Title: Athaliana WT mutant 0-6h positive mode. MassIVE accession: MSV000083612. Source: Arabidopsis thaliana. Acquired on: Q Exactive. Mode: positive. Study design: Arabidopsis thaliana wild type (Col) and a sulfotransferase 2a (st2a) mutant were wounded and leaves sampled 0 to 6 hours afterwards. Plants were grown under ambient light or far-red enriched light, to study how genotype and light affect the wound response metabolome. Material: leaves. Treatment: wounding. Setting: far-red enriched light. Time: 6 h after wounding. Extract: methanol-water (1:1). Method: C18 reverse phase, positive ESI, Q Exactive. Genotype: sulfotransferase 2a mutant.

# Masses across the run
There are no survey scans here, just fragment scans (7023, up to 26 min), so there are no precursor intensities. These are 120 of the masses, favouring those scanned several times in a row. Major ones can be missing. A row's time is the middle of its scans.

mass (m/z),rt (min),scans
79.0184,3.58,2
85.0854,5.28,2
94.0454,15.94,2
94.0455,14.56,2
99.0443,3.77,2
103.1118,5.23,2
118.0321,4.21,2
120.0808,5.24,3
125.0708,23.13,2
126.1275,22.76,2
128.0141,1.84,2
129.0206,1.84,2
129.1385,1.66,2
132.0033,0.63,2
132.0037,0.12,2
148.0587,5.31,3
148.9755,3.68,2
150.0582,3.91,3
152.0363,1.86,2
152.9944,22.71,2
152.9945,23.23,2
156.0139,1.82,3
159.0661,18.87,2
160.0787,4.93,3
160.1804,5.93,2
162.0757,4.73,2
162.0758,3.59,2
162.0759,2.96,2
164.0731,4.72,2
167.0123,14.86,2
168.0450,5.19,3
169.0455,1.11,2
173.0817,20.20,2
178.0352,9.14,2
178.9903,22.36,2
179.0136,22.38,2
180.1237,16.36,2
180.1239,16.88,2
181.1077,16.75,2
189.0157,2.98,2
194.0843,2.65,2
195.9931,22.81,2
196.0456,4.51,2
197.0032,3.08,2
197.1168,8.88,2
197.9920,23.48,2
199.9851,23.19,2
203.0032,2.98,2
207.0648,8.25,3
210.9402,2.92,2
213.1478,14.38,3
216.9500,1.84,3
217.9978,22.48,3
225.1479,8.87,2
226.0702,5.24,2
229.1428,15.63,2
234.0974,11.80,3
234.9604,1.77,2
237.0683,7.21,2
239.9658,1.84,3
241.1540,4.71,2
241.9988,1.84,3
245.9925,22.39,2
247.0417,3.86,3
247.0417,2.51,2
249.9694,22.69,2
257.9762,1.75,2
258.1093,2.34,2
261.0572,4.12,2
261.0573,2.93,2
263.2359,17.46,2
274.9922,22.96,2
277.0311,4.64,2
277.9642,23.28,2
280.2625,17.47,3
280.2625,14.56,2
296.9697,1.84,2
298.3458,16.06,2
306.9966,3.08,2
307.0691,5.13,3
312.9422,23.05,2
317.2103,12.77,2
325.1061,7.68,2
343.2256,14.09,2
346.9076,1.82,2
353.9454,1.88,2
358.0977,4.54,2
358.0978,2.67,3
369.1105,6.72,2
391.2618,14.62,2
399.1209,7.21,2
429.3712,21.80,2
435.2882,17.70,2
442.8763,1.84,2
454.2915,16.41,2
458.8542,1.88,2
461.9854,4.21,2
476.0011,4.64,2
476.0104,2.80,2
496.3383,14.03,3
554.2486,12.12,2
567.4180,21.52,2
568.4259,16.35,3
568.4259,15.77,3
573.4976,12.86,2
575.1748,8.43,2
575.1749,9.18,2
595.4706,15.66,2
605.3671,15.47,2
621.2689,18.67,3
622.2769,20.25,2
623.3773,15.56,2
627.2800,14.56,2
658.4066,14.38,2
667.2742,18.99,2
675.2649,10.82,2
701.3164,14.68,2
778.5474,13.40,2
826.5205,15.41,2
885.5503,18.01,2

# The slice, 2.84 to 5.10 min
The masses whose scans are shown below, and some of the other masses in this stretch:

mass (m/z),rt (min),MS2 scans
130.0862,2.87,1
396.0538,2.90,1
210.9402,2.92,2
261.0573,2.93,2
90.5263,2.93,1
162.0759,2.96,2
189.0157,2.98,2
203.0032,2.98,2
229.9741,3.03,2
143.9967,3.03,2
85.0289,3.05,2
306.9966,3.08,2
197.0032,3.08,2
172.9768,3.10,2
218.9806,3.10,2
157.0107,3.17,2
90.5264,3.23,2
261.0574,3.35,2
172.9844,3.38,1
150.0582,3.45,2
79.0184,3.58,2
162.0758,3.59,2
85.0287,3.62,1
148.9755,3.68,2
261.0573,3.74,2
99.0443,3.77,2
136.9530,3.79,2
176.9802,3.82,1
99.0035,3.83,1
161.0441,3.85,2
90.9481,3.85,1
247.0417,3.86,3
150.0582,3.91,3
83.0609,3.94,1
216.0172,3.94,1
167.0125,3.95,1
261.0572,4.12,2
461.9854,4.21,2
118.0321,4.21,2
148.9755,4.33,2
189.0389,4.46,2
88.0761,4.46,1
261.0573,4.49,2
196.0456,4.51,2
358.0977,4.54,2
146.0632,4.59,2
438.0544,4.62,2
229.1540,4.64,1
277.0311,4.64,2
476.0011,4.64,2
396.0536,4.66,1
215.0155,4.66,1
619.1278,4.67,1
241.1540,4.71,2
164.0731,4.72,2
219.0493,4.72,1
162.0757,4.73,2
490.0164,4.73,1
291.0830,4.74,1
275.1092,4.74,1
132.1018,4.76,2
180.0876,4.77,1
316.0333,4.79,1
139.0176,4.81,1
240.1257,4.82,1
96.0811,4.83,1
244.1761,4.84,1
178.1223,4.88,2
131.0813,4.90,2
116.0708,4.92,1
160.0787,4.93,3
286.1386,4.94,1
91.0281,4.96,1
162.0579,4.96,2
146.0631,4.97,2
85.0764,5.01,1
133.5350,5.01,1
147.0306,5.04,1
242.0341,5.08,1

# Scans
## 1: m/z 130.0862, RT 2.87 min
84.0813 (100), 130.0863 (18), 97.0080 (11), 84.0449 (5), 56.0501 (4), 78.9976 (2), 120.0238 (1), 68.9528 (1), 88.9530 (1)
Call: C6H12NO2+; most likely C6H11NO2 as [M+H]+. No structure assigned.
Peak assignments:
  m/z 130.0863 C6H12NO2+ precursor
  m/z 84.0813 C5H10N+ (loss of CH2O2)
  m/z 84.0449 C4H6NO+ (loss of C2H6O)
  m/z 56.0501 C3H6N+ (loss of C3H6O2)
Ranked candidates for C6H11NO2 [M+H]+:
  0.47 Pipecolic acid, O=C(O)C1CCCCN1
  0.04 N-Methyl-L-proline, CN1CCCC1C(=O)O
  0.49 other

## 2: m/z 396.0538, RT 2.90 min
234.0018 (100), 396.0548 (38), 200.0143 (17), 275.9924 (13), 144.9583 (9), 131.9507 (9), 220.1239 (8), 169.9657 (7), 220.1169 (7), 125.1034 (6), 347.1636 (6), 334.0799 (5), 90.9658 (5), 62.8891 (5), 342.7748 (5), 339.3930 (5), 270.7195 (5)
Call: C12H23KNO7S2+; most likely C12H23NO7S2 as [M+K]+. No structure assigned. Another ion of the same compound would help confirm this.
Peak assignments:
  m/z 396.0548 C12H23KNO7S2+ precursor
  m/z 275.9924 C11H11KNOS2+
  m/z 200.0143 C6H11KNO2S+

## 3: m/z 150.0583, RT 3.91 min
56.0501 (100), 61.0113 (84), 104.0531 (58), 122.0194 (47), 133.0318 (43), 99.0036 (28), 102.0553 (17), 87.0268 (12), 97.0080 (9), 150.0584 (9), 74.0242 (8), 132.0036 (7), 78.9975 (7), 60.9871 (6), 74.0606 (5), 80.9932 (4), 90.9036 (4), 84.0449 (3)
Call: Level 3: C5H11NO2S | [M+H]+ | Methionine or isomer | C(=O)(O)C(N)CCSC.
Peak assignments:
  m/z 150.0584 C5H12NO2S+ precursor
  m/z 133.0318 C5H9O2S+ (loss of NH3)
  m/z 104.0531 C4H10NS+ (loss of CH2O2)
  m/z 102.0553 C4H8NO2+ (loss of CH4S)
  m/z 87.0268 C4H7S+ (loss of CH5NO2)
  m/z 84.0449 C4H6NO+
  m/z 74.0606 C3H8NO+ (loss of C2H4OS)
  m/z 74.0242 C2H4NO2+ (loss of C3H8S)
  m/z 61.0113 C2H5S+ (loss of C3H7NO2)
  m/z 56.0501 C3H6N+ (loss of C2H6O2S)

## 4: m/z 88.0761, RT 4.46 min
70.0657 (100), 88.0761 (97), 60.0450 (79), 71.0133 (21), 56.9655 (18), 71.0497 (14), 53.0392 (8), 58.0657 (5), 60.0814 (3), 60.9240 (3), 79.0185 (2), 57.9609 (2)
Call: C4H10NO+; most likely C4H9NO as [M+H]+. No structure assigned.
Peak assignments:
  m/z 88.0761 C4H10NO+ precursor
  m/z 71.0497 C4H7O+ (loss of NH3)
  m/z 70.0657 C4H8N+ (loss of H2O)
  m/z 60.0450 C2H6NO+ (loss of C2H4)
  m/z 58.0657 C3H8N+ (loss of CH2O)
  m/z 53.0392 C4H5+ (loss of H2O + NH3)
Ranked candidates for C4H9NO [M+H]+:
  0.41 N-ethylacetamide, CCNC(C)=O
  0.06 3-methylazetidin-2-ol, CC1CNC1O
  0.06 1-methylazetidin-2-ol, CN1CCC1O
  0.04 2-methylazetidin-2-ol, CC1(O)CCN1
  0.43 other

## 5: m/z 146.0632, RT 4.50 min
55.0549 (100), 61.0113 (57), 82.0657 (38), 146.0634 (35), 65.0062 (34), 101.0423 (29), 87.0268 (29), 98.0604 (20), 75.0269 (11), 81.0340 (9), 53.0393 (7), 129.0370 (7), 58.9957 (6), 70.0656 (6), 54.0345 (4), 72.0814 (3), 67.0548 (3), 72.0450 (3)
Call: Composition C6H12NOS+; not identified further.
Peak assignments:
  m/z 146.0634 C6H12NOS+ precursor
  m/z 129.0370 C6H9OS+ (loss of NH3)
  m/z 101.0423 C5H9S+ (loss of CH3NO)
  m/z 98.0604 C5H8NO+ (loss of CH4S)
  m/z 87.0268 C4H7S+ (loss of C2H5NO)
  m/z 82.0657 C5H8N+ (loss of CH4OS)
  m/z 81.0340 C5H5O+
  m/z 75.0269 C3H7S+ (loss of C3H5NO)
  m/z 70.0656 C4H8N+ (loss of C2H4OS)
  m/z 65.0062 CH5OS+ (loss of C5H7N)
  m/z 61.0113 C2H5S+ (loss of C4H7NO)
  m/z 58.9957 C2H3S+ (loss of C4H9NO)
  m/z 55.0549 C4H7+ (loss of C2H5NOS)
  m/z 54.0345 C3H4N+ (loss of C3H8OS)
  m/z 53.0393 C4H5+ (loss of C2H7NOS)

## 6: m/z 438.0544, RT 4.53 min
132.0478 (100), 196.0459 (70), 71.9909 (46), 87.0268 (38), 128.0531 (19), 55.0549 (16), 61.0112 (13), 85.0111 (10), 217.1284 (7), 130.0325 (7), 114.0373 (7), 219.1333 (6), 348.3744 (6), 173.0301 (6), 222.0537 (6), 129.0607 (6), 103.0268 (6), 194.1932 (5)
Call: [M+H]+ of C12H23NO10S3. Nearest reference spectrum Glucoraphanin, CS(=O)CCCCC(=NOS(=O)(=O)O)SC1OC(CO)C(O)C(O)C1O; the fit is partial, so an isomer is as likely.
Peak assignments:
  m/z 132.0478 C5H10NOS+
  m/z 130.0325 C5H8NOS+
  m/z 128.0531 C6H10NS+
  m/z 114.0373 C5H8NS+
  m/z 87.0268 C4H7S+
  m/z 85.0111 C4H5S+
  m/z 71.9909 C2H2NS+
  m/z 61.0112 C2H5S+
  m/z 55.0549 C4H7+

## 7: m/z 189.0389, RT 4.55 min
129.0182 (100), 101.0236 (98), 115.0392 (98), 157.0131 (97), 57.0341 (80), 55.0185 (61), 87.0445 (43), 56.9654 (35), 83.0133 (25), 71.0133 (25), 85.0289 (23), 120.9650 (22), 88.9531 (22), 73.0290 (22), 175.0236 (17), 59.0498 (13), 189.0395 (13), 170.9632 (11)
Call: Composition C7H9O6+; not identified further.
Peak assignments:
  m/z 189.0395 C7H9O6+ precursor
  m/z 175.0236 C6H7O6+ (loss of CH2)
  m/z 157.0131 C6H5O5+ (loss of CH4O)
  m/z 129.0182 C5H5O4+ (loss of C2H4O2)
  m/z 115.0392 C5H7O3+ (loss of C2H2O3)
  m/z 101.0236 C4H5O3+ (loss of C3H4O3)
  m/z 87.0445 C4H7O2+
  m/z 85.0289 C4H5O2+
  m/z 83.0133 C4H3O2+
  m/z 73.0290 C3H5O2+
  m/z 71.0133 C3H3O2+
  m/z 59.0498 C3H7O+
  m/z 57.0341 C3H5O+
  m/z 55.0185 C3H3O+

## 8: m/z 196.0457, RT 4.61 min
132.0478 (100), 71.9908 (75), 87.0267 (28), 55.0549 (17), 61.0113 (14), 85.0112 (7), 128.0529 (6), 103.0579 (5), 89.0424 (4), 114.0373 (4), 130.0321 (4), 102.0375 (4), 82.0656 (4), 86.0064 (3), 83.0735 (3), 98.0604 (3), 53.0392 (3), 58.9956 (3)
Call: C6H14NO2S2+; most likely C6H13NO2S2 as [M+H]+. No structure assigned.
Peak assignments:
  m/z 132.0478 C5H10NOS+ (loss of CH4OS)
  m/z 128.0529 C6H10NS+
  m/z 114.0373 C5H8NS+
  m/z 103.0579 C5H11S+ (loss of CH3NO2S)
  m/z 89.0424 C4H9S+
  m/z 87.0267 C4H7S+
  m/z 85.0112 C4H5S+
  m/z 71.9908 C2H2NS+
  m/z 61.0113 C2H5S+
  m/z 55.0549 C4H7+

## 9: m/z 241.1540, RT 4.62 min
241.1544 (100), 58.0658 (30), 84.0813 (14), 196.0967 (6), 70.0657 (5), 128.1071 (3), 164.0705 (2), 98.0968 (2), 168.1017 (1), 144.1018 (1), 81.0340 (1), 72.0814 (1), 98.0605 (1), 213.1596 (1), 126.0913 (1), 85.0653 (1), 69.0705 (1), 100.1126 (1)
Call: Composition C12H21N2O3+; not identified further. Likely class: Carboxylic acids and derivatives.
Peak assignments:
  m/z 241.1544 C12H21N2O3+ precursor
  m/z 196.0967 C10H14NO3+ (loss of C2H7N)
  m/z 168.1017 C9H14NO2+ (loss of C3H7NO)
  m/z 164.0705 C9H10NO2+
  m/z 128.1071 C7H14NO+
  m/z 98.0968 C6H12N+
  m/z 84.0813 C5H10N+
  m/z 70.0657 C4H8N+
  m/z 58.0658 C3H8N+

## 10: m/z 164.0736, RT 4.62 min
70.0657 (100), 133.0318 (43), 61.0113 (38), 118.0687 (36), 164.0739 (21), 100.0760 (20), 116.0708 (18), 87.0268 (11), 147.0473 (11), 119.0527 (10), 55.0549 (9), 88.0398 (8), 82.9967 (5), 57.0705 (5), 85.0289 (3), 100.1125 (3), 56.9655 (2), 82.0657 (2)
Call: Composition C6H14NO2S+; not identified further.
Peak assignments:
  m/z 164.0739 C6H14NO2S+ precursor
  m/z 147.0473 C6H11O2S+ (loss of NH3)
  m/z 133.0318 C5H9O2S+ (loss of CH5N)
  m/z 119.0527 C5H11OS+ (loss of CH3NO)
  m/z 118.0687 C5H12NS+ (loss of CH2O2)
  m/z 116.0708 C5H10NO2+ (loss of CH4S)
  m/z 100.0760 C5H10NO+ (loss of CH4OS)
  m/z 88.0398 C3H6NO2+ (loss of C3H8S)
  m/z 87.0268 C4H7S+ (loss of C2H7NO2)
  m/z 70.0657 C4H8N+ (loss of C2H6O2S)
  m/z 61.0113 C2H5S+
  m/z 57.0705 C4H9+
  m/z 55.0549 C4H7+

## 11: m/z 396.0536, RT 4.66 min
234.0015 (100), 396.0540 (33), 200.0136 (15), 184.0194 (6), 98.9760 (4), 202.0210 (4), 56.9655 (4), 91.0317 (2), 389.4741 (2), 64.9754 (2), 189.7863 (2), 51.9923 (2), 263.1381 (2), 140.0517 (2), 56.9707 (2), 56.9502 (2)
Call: C12H23KNO7S2+; most likely C12H23NO7S2 as [M+K]+. No structure assigned. Likely class: Organooxygen compounds. Another ion of the same compound would help confirm this.
Peak assignments:
  m/z 396.0540 C12H23KNO7S2+ precursor
  m/z 200.0136 C8H8O4S+•
  m/z 184.0194 C6H11KNOS+

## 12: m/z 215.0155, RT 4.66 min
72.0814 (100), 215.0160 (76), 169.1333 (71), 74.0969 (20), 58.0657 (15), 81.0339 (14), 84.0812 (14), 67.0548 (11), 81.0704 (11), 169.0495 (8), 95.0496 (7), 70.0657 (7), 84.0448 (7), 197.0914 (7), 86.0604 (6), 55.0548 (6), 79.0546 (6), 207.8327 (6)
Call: Not annotated.

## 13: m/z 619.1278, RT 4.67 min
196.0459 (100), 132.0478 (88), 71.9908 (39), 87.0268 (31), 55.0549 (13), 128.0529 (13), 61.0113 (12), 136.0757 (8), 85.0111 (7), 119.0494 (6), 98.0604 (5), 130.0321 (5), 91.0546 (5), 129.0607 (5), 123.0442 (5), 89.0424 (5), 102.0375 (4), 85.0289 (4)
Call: Low-mass fragments fit 98.0604 C5H8NO+, 55.0549 C4H7+.

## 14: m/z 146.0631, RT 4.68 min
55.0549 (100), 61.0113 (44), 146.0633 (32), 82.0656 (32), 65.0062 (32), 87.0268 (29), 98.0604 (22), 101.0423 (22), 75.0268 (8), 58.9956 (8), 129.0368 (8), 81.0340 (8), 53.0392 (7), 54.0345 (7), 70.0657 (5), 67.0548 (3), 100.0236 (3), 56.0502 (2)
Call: Composition C6H12NOS+; not identified further.
Peak assignments:
  m/z 146.0633 C6H12NOS+ precursor
  m/z 129.0368 C6H9OS+ (loss of NH3)
  m/z 101.0423 C5H9S+ (loss of CH3NO)
  m/z 98.0604 C5H8NO+ (loss of CH4S)
  m/z 87.0268 C4H7S+ (loss of C2H5NO)
  m/z 82.0656 C5H8N+ (loss of CH4OS)
  m/z 81.0340 C5H5O+
  m/z 75.0268 C3H7S+ (loss of C3H5NO)
  m/z 70.0657 C4H8N+ (loss of C2H4OS)
  m/z 65.0062 CH5OS+ (loss of C5H7N)
  m/z 61.0113 C2H5S+ (loss of C4H7NO)
  m/z 58.9956 C2H3S+ (loss of C4H9NO)
  m/z 55.0549 C4H7+ (loss of C2H5NOS)
  m/z 54.0345 C3H4N+ (loss of C3H8OS)
  m/z 53.0392 C4H5+ (loss of C2H7NOS)

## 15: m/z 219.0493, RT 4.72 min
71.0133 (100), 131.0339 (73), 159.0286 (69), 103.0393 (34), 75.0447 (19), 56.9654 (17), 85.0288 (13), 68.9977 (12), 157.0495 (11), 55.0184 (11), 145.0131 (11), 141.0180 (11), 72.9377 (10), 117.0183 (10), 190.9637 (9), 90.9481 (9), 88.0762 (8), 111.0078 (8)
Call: C8H11O7+; most likely C8H10O7 as [M+H]+. No structure assigned.
Peak assignments:
  m/z 159.0286 C6H7O5+ (loss of C2H4O2)
  m/z 157.0495 C7H9O4+ (loss of CH2O3)
  m/z 145.0131 C5H5O5+ (loss of C3H6O2)
  m/z 141.0180 C6H5O4+ (loss of C2H6O3)
  m/z 131.0339 C5H7O4+ (loss of C3H4O3)
  m/z 117.0183 C4H5O4+
  m/z 111.0078 C5H3O3+
  m/z 103.0393 C4H7O3+
  m/z 85.0288 C4H5O2+
  m/z 75.0447 C3H7O2+
  m/z 71.0133 C3H3O2+
  m/z 68.9977 C3HO2+
  m/z 55.0184 C3H3O+

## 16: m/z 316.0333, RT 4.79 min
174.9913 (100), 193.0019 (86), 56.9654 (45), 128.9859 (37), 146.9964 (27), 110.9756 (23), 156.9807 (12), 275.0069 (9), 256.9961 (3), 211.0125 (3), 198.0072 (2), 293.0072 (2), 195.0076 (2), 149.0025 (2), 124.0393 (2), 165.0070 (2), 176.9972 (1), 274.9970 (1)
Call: Likely calcium adduct ion: CaC10H14NO8+.

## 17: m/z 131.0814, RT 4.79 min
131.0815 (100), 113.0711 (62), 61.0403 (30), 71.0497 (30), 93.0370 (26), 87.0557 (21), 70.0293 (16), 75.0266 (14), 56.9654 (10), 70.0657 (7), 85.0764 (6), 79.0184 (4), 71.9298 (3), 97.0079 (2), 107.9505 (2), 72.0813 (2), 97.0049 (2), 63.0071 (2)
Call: C5H11N2O2+; most likely C5H10N2O2 as [M+H]+. No structure assigned.
Peak assignments:
  m/z 131.0815 C5H11N2O2+ precursor
  m/z 113.0711 C5H9N2O+ (loss of H2O)
  m/z 87.0557 C3H7N2O+ (loss of C2H4O)
  m/z 85.0764 C4H9N2+ (loss of CH2O2)
  m/z 71.0497 C4H7O+ (loss of CH4N2O)
  m/z 70.0657 C4H8N+ (loss of CH3NO2)
  m/z 70.0293 C3H4NO+ (loss of C2H7NO)
Ranked candidates for C5H10N2O2 [M+H]+:
  0.35 4-hydroxy-6-methyl-1,3-diazinan-2-one, CC1CC(O)NC(=O)N1
  0.65 other

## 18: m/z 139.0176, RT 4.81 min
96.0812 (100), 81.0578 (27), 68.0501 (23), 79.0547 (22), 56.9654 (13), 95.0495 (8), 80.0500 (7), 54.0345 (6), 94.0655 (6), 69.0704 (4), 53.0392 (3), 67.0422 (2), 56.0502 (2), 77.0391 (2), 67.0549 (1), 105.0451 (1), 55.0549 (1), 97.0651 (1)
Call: Unknown.

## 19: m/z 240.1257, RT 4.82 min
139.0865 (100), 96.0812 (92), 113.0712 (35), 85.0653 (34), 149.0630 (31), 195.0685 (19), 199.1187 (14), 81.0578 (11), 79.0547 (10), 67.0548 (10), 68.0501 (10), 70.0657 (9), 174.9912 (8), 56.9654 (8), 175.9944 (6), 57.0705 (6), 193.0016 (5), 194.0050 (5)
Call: Mass differences fit C2H7N to 195.0685, C3H9NO2 to 149.0630. Low-mass fragments fit 96.0812 C6H10N+, 79.0547 C6H7+, 70.0657 C4H8N+, 68.0501 C4H6N+, 67.0548 C5H7+, 57.0705 C4H9+.

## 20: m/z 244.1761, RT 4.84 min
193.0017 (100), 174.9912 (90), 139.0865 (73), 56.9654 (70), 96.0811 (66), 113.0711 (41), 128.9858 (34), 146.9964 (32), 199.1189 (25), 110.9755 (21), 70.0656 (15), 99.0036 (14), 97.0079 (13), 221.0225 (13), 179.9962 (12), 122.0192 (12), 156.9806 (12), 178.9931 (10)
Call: Mass differences fit C2H7N to 199.1189. Low-mass fragments fit 113.0711 C5H9N2O+.

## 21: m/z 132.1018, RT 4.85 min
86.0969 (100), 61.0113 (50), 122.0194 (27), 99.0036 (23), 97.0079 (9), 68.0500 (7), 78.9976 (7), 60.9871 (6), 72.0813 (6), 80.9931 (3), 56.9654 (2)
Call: C6H14NO2+; most likely C6H13NO2 as [M+H]+. No structure assigned.
Peak assignments:
  m/z 86.0969 C5H12N+ (loss of CH2O2)
  m/z 72.0813 C4H10N+ (loss of C2H4O2)
  m/z 68.0500 C4H6N+
Ranked candidates for C6H13NO2 [M+H]+:
  0.25 Leucine, CC(C)CC(N)C(=O)O
  0.13 Isoleucine, CCC(C)C(N)C(=O)O
  0.03 Norleucine, CCCCC(N)C(=O)O
  0.59 other

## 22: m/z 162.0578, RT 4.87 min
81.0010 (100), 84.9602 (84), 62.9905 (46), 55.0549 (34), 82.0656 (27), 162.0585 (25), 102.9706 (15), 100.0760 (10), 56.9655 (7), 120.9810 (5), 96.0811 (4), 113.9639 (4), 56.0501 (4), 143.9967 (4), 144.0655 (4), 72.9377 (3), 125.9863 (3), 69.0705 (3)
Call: C6H12NO2S+; most likely C6H11NO2S as [M+H]+. No structure assigned.
Peak assignments:
  m/z 162.0585 C6H12NO2S+ precursor
  m/z 100.0760 C5H10NO+ (loss of CH2OS)
  m/z 96.0811 C6H10N+ (loss of H2O2S)
  m/z 82.0656 C5H8N+ (loss of CH4O2S)
  m/z 81.0010 CH5O2S+ (loss of C5H7N)
  m/z 62.9905 CH3OS+ (loss of C5H9NO)
  m/z 55.0549 C4H7+
Ranked candidates for C6H11NO2S [M+H]+:
  0.13 5-methylsulfonylpentanenitrile, CS(=O)(=O)CCCCC#N
  0.87 other

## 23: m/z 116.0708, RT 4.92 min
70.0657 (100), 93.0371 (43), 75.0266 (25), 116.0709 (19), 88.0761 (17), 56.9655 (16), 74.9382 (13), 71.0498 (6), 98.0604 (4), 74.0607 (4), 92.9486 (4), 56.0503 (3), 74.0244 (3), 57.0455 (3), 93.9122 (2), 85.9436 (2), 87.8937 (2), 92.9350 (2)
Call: C5H10NO2+; most likely C5H9NO2 as [M+H]+. No structure assigned.
Peak assignments:
  m/z 116.0709 C5H10NO2+ precursor
  m/z 88.0761 C4H10NO+ (loss of CO)
  m/z 71.0498 C4H7O+ (loss of CH3NO)
  m/z 70.0657 C4H8N+ (loss of CH2O2)
Ranked candidates for C5H9NO2 [M+H]+:
  0.11 Allylglycine, C=CCC(N)C(=O)O
  0.08 Proline, O=C(O)C1CCCN1
  0.04 3-amino-5-methyloxolan-2-one, CC1CC(N)C(=O)O1
  0.77 other

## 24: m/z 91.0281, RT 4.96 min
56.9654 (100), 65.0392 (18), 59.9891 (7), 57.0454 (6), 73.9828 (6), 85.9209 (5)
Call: Unassigned.

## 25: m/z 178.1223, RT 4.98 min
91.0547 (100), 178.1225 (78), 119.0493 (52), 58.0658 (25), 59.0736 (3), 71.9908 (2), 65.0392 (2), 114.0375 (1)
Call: Composition C11H16NO+; not identified further.
Peak assignments:
  m/z 178.1225 C11H16NO+ precursor
  m/z 119.0493 C8H7O+ (loss of C3H9N)
  m/z 91.0547 C7H7+ (loss of C4H9NO)
  m/z 58.0658 C3H8N+
Ranked candidates for C11H16NO [M]+:
  0.09 trimethyl-(2-oxo-1-phenylethyl)azanium, C[N+](C)(C)C(C=O)c1ccccc1
  0.09 (4-formylphenyl)methyl-trimethylazanium, C[N+](C)(C)Cc1ccc(C=O)cc1
  0.07 trimethyl(phenacyl)azanium, C[N+](C)(C)CC(=O)c1ccccc1
  0.75 other

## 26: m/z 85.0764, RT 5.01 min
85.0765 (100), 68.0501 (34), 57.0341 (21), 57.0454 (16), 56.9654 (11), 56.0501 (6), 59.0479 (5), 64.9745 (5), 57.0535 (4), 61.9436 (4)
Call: Best ion formula, uncertain: C4H9N2+.
Peak assignments:
  m/z 85.0765 C4H9N2+ precursor
  m/z 68.0501 C4H6N+ (loss of NH3)
  m/z 57.0454 C2H5N2+ (loss of C2H4)
  m/z 56.0501 C3H6N+ (loss of CH3N)

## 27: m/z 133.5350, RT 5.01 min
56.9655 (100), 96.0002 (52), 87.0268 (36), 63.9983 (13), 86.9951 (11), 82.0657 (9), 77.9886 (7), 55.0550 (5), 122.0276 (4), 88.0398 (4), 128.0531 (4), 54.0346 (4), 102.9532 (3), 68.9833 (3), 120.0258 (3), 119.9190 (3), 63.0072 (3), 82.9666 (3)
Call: Unknown.

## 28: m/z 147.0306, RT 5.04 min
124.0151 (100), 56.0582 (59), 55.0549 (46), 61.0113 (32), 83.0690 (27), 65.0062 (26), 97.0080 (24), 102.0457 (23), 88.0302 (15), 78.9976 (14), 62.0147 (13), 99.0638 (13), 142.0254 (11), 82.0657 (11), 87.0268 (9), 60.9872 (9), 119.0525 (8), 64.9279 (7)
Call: Low-mass fragments fit 82.0657 C5H8N+, 55.0549 C4H7+.

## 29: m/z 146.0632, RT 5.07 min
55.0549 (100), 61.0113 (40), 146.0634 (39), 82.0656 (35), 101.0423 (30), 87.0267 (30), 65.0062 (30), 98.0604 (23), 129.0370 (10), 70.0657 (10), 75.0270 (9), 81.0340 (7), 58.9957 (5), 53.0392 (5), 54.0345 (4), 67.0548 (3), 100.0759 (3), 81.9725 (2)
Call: Composition C6H12NOS+; not identified further.
Peak assignments:
  m/z 146.0634 C6H12NOS+ precursor
  m/z 129.0370 C6H9OS+ (loss of NH3)
  m/z 101.0423 C5H9S+ (loss of CH3NO)
  m/z 98.0604 C5H8NO+ (loss of CH4S)
  m/z 87.0267 C4H7S+ (loss of C2H5NO)
  m/z 82.0656 C5H8N+ (loss of CH4OS)
  m/z 81.0340 C5H5O+
  m/z 75.0270 C3H7S+ (loss of C3H5NO)
  m/z 70.0657 C4H8N+ (loss of C2H4OS)
  m/z 65.0062 CH5OS+ (loss of C5H7N)
  m/z 61.0113 C2H5S+ (loss of C4H7NO)
  m/z 58.9957 C2H3S+ (loss of C4H9NO)
  m/z 55.0549 C4H7+ (loss of C2H5NOS)
  m/z 53.0392 C4H5+ (loss of C2H7NOS)

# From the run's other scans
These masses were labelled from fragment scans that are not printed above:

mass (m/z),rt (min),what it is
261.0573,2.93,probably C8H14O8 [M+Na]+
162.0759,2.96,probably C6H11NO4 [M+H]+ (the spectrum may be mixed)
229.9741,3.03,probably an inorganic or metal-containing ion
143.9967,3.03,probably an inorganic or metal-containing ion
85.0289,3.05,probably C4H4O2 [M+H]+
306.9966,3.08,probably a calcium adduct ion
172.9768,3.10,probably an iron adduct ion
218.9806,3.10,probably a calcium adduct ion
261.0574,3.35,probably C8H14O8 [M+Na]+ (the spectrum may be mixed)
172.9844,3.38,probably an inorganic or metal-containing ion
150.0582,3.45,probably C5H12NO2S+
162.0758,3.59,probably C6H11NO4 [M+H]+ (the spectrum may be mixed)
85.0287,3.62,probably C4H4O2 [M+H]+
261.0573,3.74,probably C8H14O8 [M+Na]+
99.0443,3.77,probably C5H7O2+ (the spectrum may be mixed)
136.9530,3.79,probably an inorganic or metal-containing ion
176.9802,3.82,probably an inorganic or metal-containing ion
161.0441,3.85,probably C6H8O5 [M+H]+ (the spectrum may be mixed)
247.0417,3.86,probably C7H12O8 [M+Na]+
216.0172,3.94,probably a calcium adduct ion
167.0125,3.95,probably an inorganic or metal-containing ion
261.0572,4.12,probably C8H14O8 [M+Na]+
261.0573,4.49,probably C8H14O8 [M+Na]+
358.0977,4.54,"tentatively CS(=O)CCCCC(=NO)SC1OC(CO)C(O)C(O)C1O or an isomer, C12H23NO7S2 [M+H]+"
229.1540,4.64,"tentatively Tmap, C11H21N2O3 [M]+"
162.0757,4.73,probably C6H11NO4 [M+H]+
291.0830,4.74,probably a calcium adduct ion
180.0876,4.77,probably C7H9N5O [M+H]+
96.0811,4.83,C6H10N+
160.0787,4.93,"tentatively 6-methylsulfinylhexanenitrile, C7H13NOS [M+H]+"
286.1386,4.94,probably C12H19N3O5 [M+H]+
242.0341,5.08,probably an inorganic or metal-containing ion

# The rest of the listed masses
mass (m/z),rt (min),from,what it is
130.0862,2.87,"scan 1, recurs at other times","probably C6H11NO2 [M+H]+ (perhaps background, or a peak's tail)"
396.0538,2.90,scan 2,probably C12H23NO7S2 [M+K]+
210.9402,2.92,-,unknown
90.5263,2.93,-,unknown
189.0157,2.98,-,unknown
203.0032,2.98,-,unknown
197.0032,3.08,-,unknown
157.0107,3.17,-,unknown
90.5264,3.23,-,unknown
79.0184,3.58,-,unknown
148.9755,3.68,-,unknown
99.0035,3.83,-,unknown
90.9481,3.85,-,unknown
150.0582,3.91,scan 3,"tentatively Methionine or an isomer, C5H11NO2S [M+H]+"
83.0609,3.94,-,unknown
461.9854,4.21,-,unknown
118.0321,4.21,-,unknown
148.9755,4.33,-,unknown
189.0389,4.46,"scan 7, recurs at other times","C7H9O6+ (perhaps background, or a peak's tail)"
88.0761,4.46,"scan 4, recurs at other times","probably C4H9NO [M+H]+ (perhaps background, or a peak's tail)"
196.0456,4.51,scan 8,probably C6H13NO2S2 [M+H]+
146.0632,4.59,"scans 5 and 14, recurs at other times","C6H12NOS+ (perhaps background, or a peak's tail)"
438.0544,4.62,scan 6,"tentatively Glucoraphanin or an isomer, C12H23NO10S3 [M+H]+"
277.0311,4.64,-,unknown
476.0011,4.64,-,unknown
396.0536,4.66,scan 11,probably C12H23NO7S2 [M+K]+
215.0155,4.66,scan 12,unknown
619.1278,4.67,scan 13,unknown
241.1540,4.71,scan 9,C12H21N2O3+
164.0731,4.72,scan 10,C6H14NO2S+
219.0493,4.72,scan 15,probably C8H10O7 [M+H]+
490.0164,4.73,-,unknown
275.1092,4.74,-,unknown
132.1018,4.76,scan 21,probably C6H13NO2 [M+H]+
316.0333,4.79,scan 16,probably a calcium adduct ion
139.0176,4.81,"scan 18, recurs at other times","unknown (perhaps background, or a peak's tail)"
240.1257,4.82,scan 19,unknown
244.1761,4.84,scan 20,unknown
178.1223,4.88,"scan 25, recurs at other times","C11H16NO+ (perhaps background, or a peak's tail)"
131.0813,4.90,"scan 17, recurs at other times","probably C5H10N2O2 [M+H]+ (perhaps background, or a peak's tail)"
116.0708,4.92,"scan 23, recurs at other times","probably C5H9NO2 [M+H]+ (perhaps background, or a peak's tail)"
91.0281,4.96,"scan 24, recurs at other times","unknown (perhaps background, or a peak's tail)"
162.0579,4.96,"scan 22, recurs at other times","probably C6H11NO2S [M+H]+ (perhaps background, or a peak's tail)"
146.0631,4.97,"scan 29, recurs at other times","C6H12NOS+ (perhaps background, or a peak's tail)"
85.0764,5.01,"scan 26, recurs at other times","tentatively C4H9N2+ (perhaps background, or a peak's tail)"
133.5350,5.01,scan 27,unknown
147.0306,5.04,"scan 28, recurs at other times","unknown (perhaps background, or a peak's tail)"